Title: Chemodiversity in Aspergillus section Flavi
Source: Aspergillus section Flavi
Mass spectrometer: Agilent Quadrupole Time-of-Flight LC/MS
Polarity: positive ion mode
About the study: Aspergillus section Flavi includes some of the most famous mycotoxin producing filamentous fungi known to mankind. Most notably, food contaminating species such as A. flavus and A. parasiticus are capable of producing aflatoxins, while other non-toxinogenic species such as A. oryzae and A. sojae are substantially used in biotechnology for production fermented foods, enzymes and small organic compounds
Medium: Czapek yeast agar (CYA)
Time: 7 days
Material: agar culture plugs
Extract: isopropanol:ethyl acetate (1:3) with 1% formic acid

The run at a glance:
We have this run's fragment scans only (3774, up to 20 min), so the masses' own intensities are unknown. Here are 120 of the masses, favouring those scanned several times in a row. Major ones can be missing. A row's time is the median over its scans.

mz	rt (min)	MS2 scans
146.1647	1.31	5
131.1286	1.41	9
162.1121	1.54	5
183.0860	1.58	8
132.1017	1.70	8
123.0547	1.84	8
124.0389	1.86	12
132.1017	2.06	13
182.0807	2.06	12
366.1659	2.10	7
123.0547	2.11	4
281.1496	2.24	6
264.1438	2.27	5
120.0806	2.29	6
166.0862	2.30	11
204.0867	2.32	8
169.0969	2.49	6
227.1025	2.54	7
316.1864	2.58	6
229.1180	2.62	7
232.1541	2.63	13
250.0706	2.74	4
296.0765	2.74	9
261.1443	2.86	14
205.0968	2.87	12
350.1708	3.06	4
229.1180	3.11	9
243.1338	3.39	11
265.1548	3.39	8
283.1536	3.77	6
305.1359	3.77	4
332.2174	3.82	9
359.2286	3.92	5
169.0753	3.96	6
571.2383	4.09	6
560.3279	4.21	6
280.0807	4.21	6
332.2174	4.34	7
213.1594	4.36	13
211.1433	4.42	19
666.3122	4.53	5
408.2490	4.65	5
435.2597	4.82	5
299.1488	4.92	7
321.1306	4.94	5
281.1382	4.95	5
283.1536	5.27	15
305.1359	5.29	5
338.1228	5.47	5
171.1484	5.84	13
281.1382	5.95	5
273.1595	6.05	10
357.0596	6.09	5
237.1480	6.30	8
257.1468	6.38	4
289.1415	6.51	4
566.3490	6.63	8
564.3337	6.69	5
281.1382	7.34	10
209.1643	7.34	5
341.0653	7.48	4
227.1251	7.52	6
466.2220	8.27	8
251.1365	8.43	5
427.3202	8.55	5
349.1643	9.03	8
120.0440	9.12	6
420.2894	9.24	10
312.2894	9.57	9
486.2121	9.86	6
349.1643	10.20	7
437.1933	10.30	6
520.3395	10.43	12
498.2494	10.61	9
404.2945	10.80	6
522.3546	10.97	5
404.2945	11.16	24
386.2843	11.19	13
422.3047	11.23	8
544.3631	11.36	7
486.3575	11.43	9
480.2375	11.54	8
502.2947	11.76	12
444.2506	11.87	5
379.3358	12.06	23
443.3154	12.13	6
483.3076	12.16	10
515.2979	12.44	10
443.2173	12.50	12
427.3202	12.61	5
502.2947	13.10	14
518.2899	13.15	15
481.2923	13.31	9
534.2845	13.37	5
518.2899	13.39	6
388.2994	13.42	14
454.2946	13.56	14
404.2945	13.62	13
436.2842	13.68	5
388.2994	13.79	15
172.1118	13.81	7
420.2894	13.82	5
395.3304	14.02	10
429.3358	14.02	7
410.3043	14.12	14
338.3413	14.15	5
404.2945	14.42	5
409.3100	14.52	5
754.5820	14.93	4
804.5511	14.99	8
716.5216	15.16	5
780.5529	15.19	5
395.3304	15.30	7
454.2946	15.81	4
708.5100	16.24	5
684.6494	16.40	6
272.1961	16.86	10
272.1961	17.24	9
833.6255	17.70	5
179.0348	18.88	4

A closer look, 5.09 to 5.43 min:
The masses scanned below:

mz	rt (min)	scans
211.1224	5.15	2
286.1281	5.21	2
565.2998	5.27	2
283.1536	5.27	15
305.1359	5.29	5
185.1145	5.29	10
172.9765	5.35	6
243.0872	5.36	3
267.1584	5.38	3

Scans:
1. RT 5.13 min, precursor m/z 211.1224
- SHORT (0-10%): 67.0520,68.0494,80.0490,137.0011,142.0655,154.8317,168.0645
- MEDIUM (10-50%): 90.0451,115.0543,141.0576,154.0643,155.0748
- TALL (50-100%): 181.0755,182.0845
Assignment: Tentatively 1-propyl-9H-pyrido[3,4-b]indole, CCCc1nccc2c1[nH]c1ccccc12 (C14H14N2, [M+H]+). Estimated probability 0.64.
Peaks: 182.0845: C12H10N2+•; 181.0755: C12H9N2+ loss of C2H6; 154.0643: C11H8N+ loss of C3H7N; 142.0655: C10H8N+ loss of C4H7N; 141.0576: C10H7N+•; 115.0543: C9H7+ loss of C5H8N2; 80.0490: C5H6N+ loss of C9H9N
Possible structures for C14H14N2 [M+H]+ (probability): 1-propyl-9H-pyrido[3,4-b]indole, CCCc1nccc2c1[nH]c1ccccc12, p=64%; something else, p=36%

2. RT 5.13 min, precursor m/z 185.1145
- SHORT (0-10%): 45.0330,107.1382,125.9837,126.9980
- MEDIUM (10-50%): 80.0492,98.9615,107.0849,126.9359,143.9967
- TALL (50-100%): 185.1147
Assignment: Likely inorganic or metal-containing ion. This scan alone may not settle the call. Estimated probability 0.78.

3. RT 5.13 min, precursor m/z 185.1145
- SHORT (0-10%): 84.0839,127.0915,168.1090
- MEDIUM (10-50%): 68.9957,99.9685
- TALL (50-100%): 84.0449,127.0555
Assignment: Likely inorganic or metal-containing ion. This scan alone may not settle the call. Estimated probability 0.78.

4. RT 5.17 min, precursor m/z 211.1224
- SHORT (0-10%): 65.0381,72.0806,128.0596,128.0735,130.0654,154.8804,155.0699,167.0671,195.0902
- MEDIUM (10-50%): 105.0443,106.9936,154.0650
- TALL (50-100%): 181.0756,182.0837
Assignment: Tentatively 1-propyl-9H-pyrido[3,4-b]indole, CCCc1nccc2c1[nH]c1ccccc12 (C14H14N2, [M+H]+). Estimated probability 0.64.
Peaks: 195.0902: C13H11N2+ loss of CH4; 182.0837: C12H10N2+•; 181.0756: C12H9N2+ loss of C2H6; 154.0650: C11H8N+ loss of C3H7N; 105.0443: C6H5N2+ loss of C8H10; 72.0806: C4H10N+ loss of C10H5N
Possible structures for C14H14N2 [M+H]+ (probability): 1-propyl-9H-pyrido[3,4-b]indole, CCCc1nccc2c1[nH]c1ccccc12, p=64%; something else, p=36%

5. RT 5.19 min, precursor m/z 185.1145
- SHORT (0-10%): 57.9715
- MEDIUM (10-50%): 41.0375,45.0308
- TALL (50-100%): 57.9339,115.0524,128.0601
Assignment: Best ion formula, uncertain: C8H18NaO3+.

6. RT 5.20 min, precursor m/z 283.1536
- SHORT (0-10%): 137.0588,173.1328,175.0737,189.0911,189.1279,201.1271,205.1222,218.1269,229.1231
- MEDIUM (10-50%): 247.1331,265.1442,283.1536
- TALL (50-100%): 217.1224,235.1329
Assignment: Likely formula C15H22O5 ([M+H]+, ion C15H23O5+). Estimated probability 0.97.
Peaks: 283.1536: precursor; 265.1442: C15H21O4+ loss of H2O; 247.1331: C15H19O3+ loss of 2 H2O; 235.1329: C14H19O3+ loss of CH4O2; 217.1224: C14H17O2+; 189.1279: C13H17O+ loss of C2H6O4

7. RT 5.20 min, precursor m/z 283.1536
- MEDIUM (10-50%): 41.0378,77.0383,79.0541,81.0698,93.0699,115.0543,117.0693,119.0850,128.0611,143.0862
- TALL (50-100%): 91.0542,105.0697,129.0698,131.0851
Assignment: Composition C15H23O5+; not identified further. Estimated probability 1.00.
Peaks: 131.0851: C10H11+ loss of C5H12O5; 129.0698: C10H9+; 128.0611: C10H8+•; 119.0850: C9H11+ loss of C6H12O5; 117.0693: C9H9+ loss of C6H14O5; 115.0543: C9H7+; 105.0697: C8H9+ loss of C7H14O5; 93.0699: C7H9+ loss of C8H14O5; 91.0542: C7H7+ loss of C8H16O5; 81.0698: C6H9+; 79.0541: C6H7+; 77.0383: C6H5+; 41.0378: C3H5+

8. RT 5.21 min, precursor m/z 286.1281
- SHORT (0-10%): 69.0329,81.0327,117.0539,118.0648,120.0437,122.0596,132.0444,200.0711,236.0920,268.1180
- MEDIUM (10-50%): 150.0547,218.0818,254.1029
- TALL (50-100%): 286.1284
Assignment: Ion C13H20NO6+; neutral C13H19NO6, RDBE 5; structure open.
Peaks: 286.1284: precursor; 268.1180: C13H18NO5+ loss of H2O; 254.1029: C12H16NO5+ loss of CH4O; 236.0920: C12H14NO4+; 218.0818: C12H12NO3+; 200.0711: C12H10NO2+; 150.0547: C8H8NO2+ loss of C5H12O4; 132.0444: C8H6NO+; 122.0596: C7H8NO+ loss of C6H12O5; 120.0437: C7H6NO+ loss of C6H14O5; 118.0648: C8H8N+ loss of C5H12O6; 117.0539: C5H9O3+ loss of C8H11NO3; 81.0327: C5H5O+; 69.0329: C4H5O+

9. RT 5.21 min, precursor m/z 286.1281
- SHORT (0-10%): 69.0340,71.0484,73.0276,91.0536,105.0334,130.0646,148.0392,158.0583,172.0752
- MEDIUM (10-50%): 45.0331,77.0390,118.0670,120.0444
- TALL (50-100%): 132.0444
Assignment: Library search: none. Tentative formulas, best first: C13H20NO6+, score 0.75. Assuming C13H20NO6+: peaks explained: 172.0752 C11H10NO+, 148.0392 C8H6NO2+, 132.0444 C8H6NO+, 130.0646 C9H8N+, 120.0444 C7H6NO+, 105.0334 C7H5O+, 91.0536 C7H7+, 77.0390 C6H5+, 73.0276 C3H5O2+, 71.0484 C4H7O+, 69.0340 C4H5O+, 45.0331 C2H5O+.

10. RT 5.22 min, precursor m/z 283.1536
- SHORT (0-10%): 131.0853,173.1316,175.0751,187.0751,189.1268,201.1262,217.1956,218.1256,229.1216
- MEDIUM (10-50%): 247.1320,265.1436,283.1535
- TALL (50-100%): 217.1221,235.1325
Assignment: Composition C15H23O5+; not identified further. Estimated probability 1.00.
Peaks: 283.1535: precursor; 265.1436: C15H21O4+ loss of H2O; 247.1320: C15H19O3+ loss of 2 H2O; 235.1325: C14H19O3+ loss of CH4O2; 217.1221: C14H17O2+

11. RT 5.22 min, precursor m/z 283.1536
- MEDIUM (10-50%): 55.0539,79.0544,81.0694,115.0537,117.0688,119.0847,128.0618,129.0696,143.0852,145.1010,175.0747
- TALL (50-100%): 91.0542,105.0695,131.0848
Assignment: Likely formula C15H22O5 ([M+H]+, ion C15H23O5+). Estimated probability 0.96.
Peaks: 145.1010: C11H13+ loss of C4H10O5; 143.0852: C11H11+; 131.0848: C10H11+ loss of C5H12O5; 129.0696: C10H9+; 128.0618: C10H8+•; 119.0847: C9H11+ loss of C6H12O5; 117.0688: C9H9+ loss of C6H14O5; 115.0537: C9H7+; 105.0695: C8H9+ loss of C7H14O5; 91.0542: C7H7+ loss of C8H16O5; 81.0694: C6H9+; 79.0544: C6H7+; 55.0539: C4H7+

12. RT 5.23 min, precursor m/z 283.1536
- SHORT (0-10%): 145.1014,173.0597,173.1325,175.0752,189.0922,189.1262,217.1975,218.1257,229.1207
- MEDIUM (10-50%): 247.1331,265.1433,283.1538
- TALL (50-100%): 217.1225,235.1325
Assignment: Composition C15H23O5+; not identified further. Estimated probability 1.00.
Peaks: 283.1538: precursor; 265.1433: C15H21O4+ loss of H2O; 247.1331: C15H19O3+ loss of 2 H2O; 235.1325: C14H19O3+ loss of CH4O2; 217.1225: C14H17O2+; 173.1325: C13H17+ loss of C2H6O5

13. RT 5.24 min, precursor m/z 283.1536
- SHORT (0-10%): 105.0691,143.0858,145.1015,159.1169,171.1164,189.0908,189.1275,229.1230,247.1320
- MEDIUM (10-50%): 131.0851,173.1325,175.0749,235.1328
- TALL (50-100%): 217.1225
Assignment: Composition C15H23O5+; not identified further. Estimated probability 1.00.
Peaks: 247.1320: C15H19O3+ loss of 2 H2O; 235.1328: C14H19O3+ loss of CH4O2; 229.1230: C15H17O2+ loss of 3 H2O; 217.1225: C14H17O2+; 189.1275: C13H17O+ loss of C2H6O4; 189.0908: C12H13O2+; 173.1325: C13H17+ loss of C2H6O5; 171.1164: C13H15+; 159.1169: C12H15+ loss of C3H8O5; 145.1015: C11H13+ loss of C4H10O5; 143.0858: C11H11+; 131.0851: C10H11+ loss of C5H12O5; 105.0691: C8H9+ loss of C7H14O5

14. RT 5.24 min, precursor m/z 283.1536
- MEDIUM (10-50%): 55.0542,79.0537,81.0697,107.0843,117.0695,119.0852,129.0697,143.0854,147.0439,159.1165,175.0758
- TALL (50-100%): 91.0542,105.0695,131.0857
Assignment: Composition C15H23O5+; not identified further. Estimated probability 1.00.
Peaks: 159.1165: C12H15+ loss of C3H8O5; 147.0439: C9H7O2+; 143.0854: C11H11+; 131.0857: C10H11+ loss of C5H12O5; 129.0697: C10H9+; 119.0852: C9H11+ loss of C6H12O5; 117.0695: C9H9+ loss of C6H14O5; 105.0695: C8H9+ loss of C7H14O5; 91.0542: C7H7+ loss of C8H16O5; 81.0697: C6H9+; 79.0537: C6H7+; 55.0542: C4H7+

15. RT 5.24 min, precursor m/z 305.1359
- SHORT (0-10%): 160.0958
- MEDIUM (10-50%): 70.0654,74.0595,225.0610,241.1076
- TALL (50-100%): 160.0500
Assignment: Comes out with scan 6, and together they fit one molecule, C15H22O5, as [M+H]+ there and [M+Na]+ here. From this scan alone: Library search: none. No confident formula. By mass alone: 74.0595 C3H8NO+, 70.0654 C4H8N+. Often a marker: 70.0654 (proline immonium); isomers are possible.

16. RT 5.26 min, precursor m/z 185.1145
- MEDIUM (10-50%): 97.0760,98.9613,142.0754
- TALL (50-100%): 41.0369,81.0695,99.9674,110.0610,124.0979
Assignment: Composition C8H18NaO3+; not identified further. This ion alone may not settle the call. Some main peaks are unassigned, so the spectrum may be mixed.

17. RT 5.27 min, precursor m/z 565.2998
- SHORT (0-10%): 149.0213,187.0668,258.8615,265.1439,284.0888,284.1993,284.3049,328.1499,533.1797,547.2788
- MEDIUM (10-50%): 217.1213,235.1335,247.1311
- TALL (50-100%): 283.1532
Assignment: Elutes with scan 6, and together they fit one molecule, C15H22O5, as [M+H]+ there and [2M+H]+ here. That would make the ion C30H45O10+.
Peaks: 283.1532: C15H23O5+; 265.1439: C15H21O4+; 247.1311: C15H19O3+; 235.1335: C14H19O3+; 217.1213: C14H17O2+

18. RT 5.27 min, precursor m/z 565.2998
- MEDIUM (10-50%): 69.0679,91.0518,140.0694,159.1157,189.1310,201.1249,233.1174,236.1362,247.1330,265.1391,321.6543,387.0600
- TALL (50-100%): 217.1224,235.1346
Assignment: Appears at about the same time as scan 6, and the two masses fit one molecule, C15H22O5, as [M+H]+ there and [2M+H]+ here. Without that clue: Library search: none. No confident formula. By mass alone: 159.1157 C12H15+.

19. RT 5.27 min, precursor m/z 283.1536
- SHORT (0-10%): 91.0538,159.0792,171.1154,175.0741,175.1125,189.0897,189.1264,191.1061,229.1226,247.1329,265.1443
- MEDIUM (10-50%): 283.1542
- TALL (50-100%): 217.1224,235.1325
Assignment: Composition C15H23O5+; not identified further. Estimated probability 1.00.
Peaks: 283.1542: precursor; 265.1443: C15H21O4+ loss of H2O; 247.1329: C15H19O3+ loss of 2 H2O; 235.1325: C14H19O3+ loss of CH4O2; 217.1224: C14H17O2+

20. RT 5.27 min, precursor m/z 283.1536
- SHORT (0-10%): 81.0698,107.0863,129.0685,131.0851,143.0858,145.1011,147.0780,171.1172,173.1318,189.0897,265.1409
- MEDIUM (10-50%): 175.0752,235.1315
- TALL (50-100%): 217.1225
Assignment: Likely formula C15H22O5 ([M+H]+, ion C15H23O5+). Estimated probability 0.92.
Peaks: 235.1315: C14H19O3+ loss of CH4O2; 217.1225: C14H17O2+; 189.0897: C12H13O2+; 173.1318: C13H17+ loss of C2H6O5; 171.1172: C13H15+; 145.1011: C11H13+ loss of C4H10O5; 143.0858: C11H11+; 131.0851: C10H11+ loss of C5H12O5; 81.0698: C6H9+

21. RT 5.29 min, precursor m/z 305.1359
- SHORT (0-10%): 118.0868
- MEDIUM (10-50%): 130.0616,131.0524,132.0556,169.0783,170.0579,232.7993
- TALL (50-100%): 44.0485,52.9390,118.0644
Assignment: Appears at about the same time as scan 6, and the two masses fit one molecule, C15H22O5, as [M+H]+ there and [M+Na]+ here. So this ion is probably C15H22NaO5+.

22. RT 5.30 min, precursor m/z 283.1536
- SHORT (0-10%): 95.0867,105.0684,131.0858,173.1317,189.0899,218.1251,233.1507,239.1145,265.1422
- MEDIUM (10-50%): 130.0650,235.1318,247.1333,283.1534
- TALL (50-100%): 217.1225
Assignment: Likely formula C15H22O5 ([M+H]+, ion C15H23O5+). Estimated probability 0.95.
Peaks: 283.1534: precursor; 265.1422: C15H21O4+ loss of H2O; 247.1333: C15H19O3+ loss of 2 H2O; 235.1318: C14H19O3+ loss of CH4O2; 217.1225: C14H17O2+; 189.0899: C12H13O2+; 173.1317: C13H17+ loss of C2H6O5; 131.0858: C10H11+ loss of C5H12O5

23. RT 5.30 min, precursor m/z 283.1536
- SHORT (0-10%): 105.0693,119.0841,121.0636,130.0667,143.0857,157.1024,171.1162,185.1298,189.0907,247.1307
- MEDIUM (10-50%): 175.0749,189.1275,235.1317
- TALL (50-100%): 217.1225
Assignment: Likely formula C15H22O5 ([M+H]+, ion C15H23O5+). Estimated probability 0.92.
Peaks: 235.1317: C14H19O3+ loss of CH4O2; 217.1225: C14H17O2+; 189.1275: C13H17O+ loss of C2H6O4; 189.0907: C12H13O2+; 171.1162: C13H15+; 143.0857: C11H11+; 121.0636: C8H9O+ loss of C7H14O4; 105.0693: C8H9+ loss of C7H14O5

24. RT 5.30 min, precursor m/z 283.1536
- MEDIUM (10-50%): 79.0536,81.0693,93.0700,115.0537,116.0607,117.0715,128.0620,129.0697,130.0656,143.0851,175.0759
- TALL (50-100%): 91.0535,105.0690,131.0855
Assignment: Composition C15H23O5+; not identified further. Estimated probability 1.00.
Peaks: 143.0851: C11H11+; 131.0855: C10H11+ loss of C5H12O5; 129.0697: C10H9+; 128.0620: C10H8+•; 115.0537: C9H7+; 105.0690: C8H9+ loss of C7H14O5; 93.0700: C7H9+ loss of C8H14O5; 91.0535: C7H7+ loss of C8H16O5; 81.0693: C6H9+; 79.0536: C6H7+

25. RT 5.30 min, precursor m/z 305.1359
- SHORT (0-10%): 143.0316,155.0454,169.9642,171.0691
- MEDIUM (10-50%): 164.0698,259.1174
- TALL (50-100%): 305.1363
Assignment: Appears at about the same time as scan 6, and together they fit one molecule, C15H22O5, as [M+H]+ there and [M+Na]+ here. So this ion is probably C15H22NaO5+.

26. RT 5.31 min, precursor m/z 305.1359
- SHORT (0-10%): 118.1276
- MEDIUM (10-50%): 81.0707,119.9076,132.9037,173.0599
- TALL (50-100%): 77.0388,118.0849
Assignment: Comes out with scan 6, and the two masses fit one molecule, C15H22O5, as [M+H]+ there and [M+Na]+ here. That would make the ion C15H22NaO5+.

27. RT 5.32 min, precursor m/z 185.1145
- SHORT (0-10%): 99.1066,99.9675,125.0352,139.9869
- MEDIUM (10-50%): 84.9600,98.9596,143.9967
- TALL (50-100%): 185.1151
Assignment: Likely inorganic or metal-containing ion. This scan alone may not settle the call. Estimated probability 0.78.

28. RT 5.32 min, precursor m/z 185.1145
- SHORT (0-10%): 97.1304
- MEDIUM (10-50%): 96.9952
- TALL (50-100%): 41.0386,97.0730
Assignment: Likely formula C8H18O3 ([M+Na]+, ion C8H18NaO3+). This ion alone may not settle the call. Estimated probability 0.89.
Peaks: 41.0386: C3H5+

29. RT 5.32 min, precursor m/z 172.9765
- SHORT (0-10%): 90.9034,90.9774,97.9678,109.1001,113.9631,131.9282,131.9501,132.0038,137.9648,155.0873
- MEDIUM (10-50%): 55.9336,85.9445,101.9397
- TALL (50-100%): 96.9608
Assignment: Likely inorganic or metal-containing ion. Estimated probability 0.80.

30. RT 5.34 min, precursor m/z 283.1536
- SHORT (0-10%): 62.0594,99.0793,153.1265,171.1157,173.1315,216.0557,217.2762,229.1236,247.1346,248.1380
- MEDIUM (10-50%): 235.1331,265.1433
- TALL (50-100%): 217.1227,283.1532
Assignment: Likely formula C15H22O5 ([M+H]+, ion C15H23O5+). Estimated probability 0.95.
Peaks: 283.1532: precursor; 265.1433: C15H21O4+ loss of H2O; 235.1331: C14H19O3+ loss of CH4O2; 217.1227: C14H17O2+; 171.1157: C13H15+; 153.1265: C10H17O+ loss of C5H6O4; 99.0793: C6H11O+ loss of C9H12O4

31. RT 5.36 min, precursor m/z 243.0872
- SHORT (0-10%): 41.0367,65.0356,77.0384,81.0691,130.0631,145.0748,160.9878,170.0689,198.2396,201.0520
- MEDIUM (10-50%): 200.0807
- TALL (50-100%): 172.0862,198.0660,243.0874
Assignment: Best structure, with high confidence: lumichrome, Cc1cc2nc3[nH]c(=O)[nH]c(=O)c3nc2cc1C (C12H10N4O2, [M+H]+). Estimated probability 0.92.
Peaks: 243.0874: precursor; 200.0807: C11H10N3O+ loss of HNCO; 198.0660: C11H8N3O+ loss of CH3NO; 172.0862: C10H10N3+ loss of C2HNO2; 77.0384: C6H5+ phenyl
Possible structures for C12H10N4O2 [M+H]+ (probability): lumichrome, Cc1cc2nc3[nH]c(=O)[nH]c(=O)c3nc2cc1C, p=92%; something else, p=8%

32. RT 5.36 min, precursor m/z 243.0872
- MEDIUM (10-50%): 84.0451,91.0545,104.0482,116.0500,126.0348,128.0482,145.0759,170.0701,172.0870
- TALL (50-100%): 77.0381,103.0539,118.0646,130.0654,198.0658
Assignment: Level 2: lumichrome | C12H10N4O2 | [M+H]+ | Cc1cc2nc3[nH]c(=O)[nH]c(=O)c3nc2cc1C.
Peaks: 198.0658: C11H8N3O+ loss of CH3NO; 172.0870: C10H10N3+ loss of C2HNO2; 170.0701: C10H8N3+ loss of C2H3NO2; 145.0759: C9H9N2+ loss of C3H2N2O2; 130.0654: C9H8N+ loss of C3H3N3O2; 128.0482: C9H6N+ loss of C3H5N3O2; 118.0646: C8H8N+ loss of C4H3N3O2; 116.0500: C8H6N+ loss of C4H5N3O2; 103.0539: C8H7+ loss of C4H4N4O2; 91.0545: C7H7+ loss of C5H4N4O2; 77.0381: C6H5+ phenyl

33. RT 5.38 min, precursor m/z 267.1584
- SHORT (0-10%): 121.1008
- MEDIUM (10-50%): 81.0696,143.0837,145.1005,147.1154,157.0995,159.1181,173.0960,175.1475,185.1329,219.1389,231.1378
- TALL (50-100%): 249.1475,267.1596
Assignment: Composition C15H23O4+; not identified further. Estimated probability 1.00. Class: Prenol lipids.
Peaks: 267.1596: precursor; 249.1475: C15H21O3+ loss of H2O; 231.1378: C15H19O2+ loss of 2 H2O; 185.1329: C14H17+; 175.1475: C13H19+ loss of C2H4O4; 173.0960: C12H13O+; 145.1005: C11H13+ loss of C4H10O4; 121.1008: C9H13+ loss of C6H10O4; 81.0696: C6H9+ loss of C9H14O4

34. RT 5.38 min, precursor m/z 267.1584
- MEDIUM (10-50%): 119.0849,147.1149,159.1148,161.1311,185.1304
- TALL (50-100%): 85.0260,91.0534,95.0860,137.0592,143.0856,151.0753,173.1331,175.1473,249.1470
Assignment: Composition C15H23O4+; not identified further. Estimated probability 0.99.
Peaks: 249.1470: C15H21O3+ loss of H2O; 175.1473: C13H19+ loss of C2H4O4; 173.1331: C13H17+ loss of C2H6O4; 151.0753: C9H11O2+ loss of C6H12O2; 143.0856: C11H11+; 137.0592: C8H9O2+ loss of C7H14O2; 119.0849: C9H11+ loss of C6H12O4; 95.0860: C7H11+ loss of C8H12O4; 91.0534: C7H7+ loss of C8H16O4

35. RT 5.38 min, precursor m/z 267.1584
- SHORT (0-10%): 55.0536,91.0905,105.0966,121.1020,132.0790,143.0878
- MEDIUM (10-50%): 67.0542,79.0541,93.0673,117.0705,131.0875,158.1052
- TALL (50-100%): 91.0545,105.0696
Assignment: Composition C15H23O4+; not identified further. Estimated probability 1.00.
Peaks: 117.0705: C9H9+ loss of C6H14O4; 105.0696: C8H9+ loss of C7H14O4; 91.0545: C7H7+ loss of C8H16O4; 79.0541: C6H7+ loss of C9H16O4; 67.0542: C5H7+; 55.0536: C4H7+

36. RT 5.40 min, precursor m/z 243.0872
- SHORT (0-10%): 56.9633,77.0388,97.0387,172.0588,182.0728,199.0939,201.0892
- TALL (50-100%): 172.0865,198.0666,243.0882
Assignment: Best structure, with high confidence: lumichrome, Cc1cc2nc3[nH]c(=O)[nH]c(=O)c3nc2cc1C (C12H10N4O2, [M+H]+). Estimated probability 0.92. Class: Pteridines and derivatives.
Peaks: 243.0882: precursor; 198.0666: C11H8N3O+ loss of CH3NO; 172.0865: C10H10N3+ loss of C2HNO2
Possible structures for C12H10N4O2 [M+H]+ (probability): lumichrome, Cc1cc2nc3[nH]c(=O)[nH]c(=O)c3nc2cc1C, p=92%; something else, p=8%

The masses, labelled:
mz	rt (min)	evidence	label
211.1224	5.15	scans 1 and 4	tentatively 1-propyl-9H-pyrido[3,4-b]indole, C14H14N2 [M+H]+
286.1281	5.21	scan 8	C13H20NO6+
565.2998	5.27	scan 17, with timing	probably [2M+H]+ of the molecule that gives 283.1536 (C15H22O5)
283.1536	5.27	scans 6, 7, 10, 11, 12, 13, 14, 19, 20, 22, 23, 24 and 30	probably C15H22O5 [M+H]+
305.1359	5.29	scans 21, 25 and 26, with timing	probably [M+Na]+ of the molecule that gives 283.1536 (C15H22O5)
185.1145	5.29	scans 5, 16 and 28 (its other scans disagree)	probably C8H18O3 [M+Na]+
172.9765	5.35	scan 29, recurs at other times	probably an inorganic or metal-containing ion (perhaps background, or a peak's tail)
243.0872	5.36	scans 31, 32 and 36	lumichrome, C12H10N4O2 [M+H]+
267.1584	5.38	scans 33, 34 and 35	C15H23O4+

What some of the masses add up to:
- At 5.27 min, 3 masses probably come from one molecule, C15H22O5: 283.1536 [M+H]+, 305.1359 [M+Na]+ and 565.2998 [2M+H]+.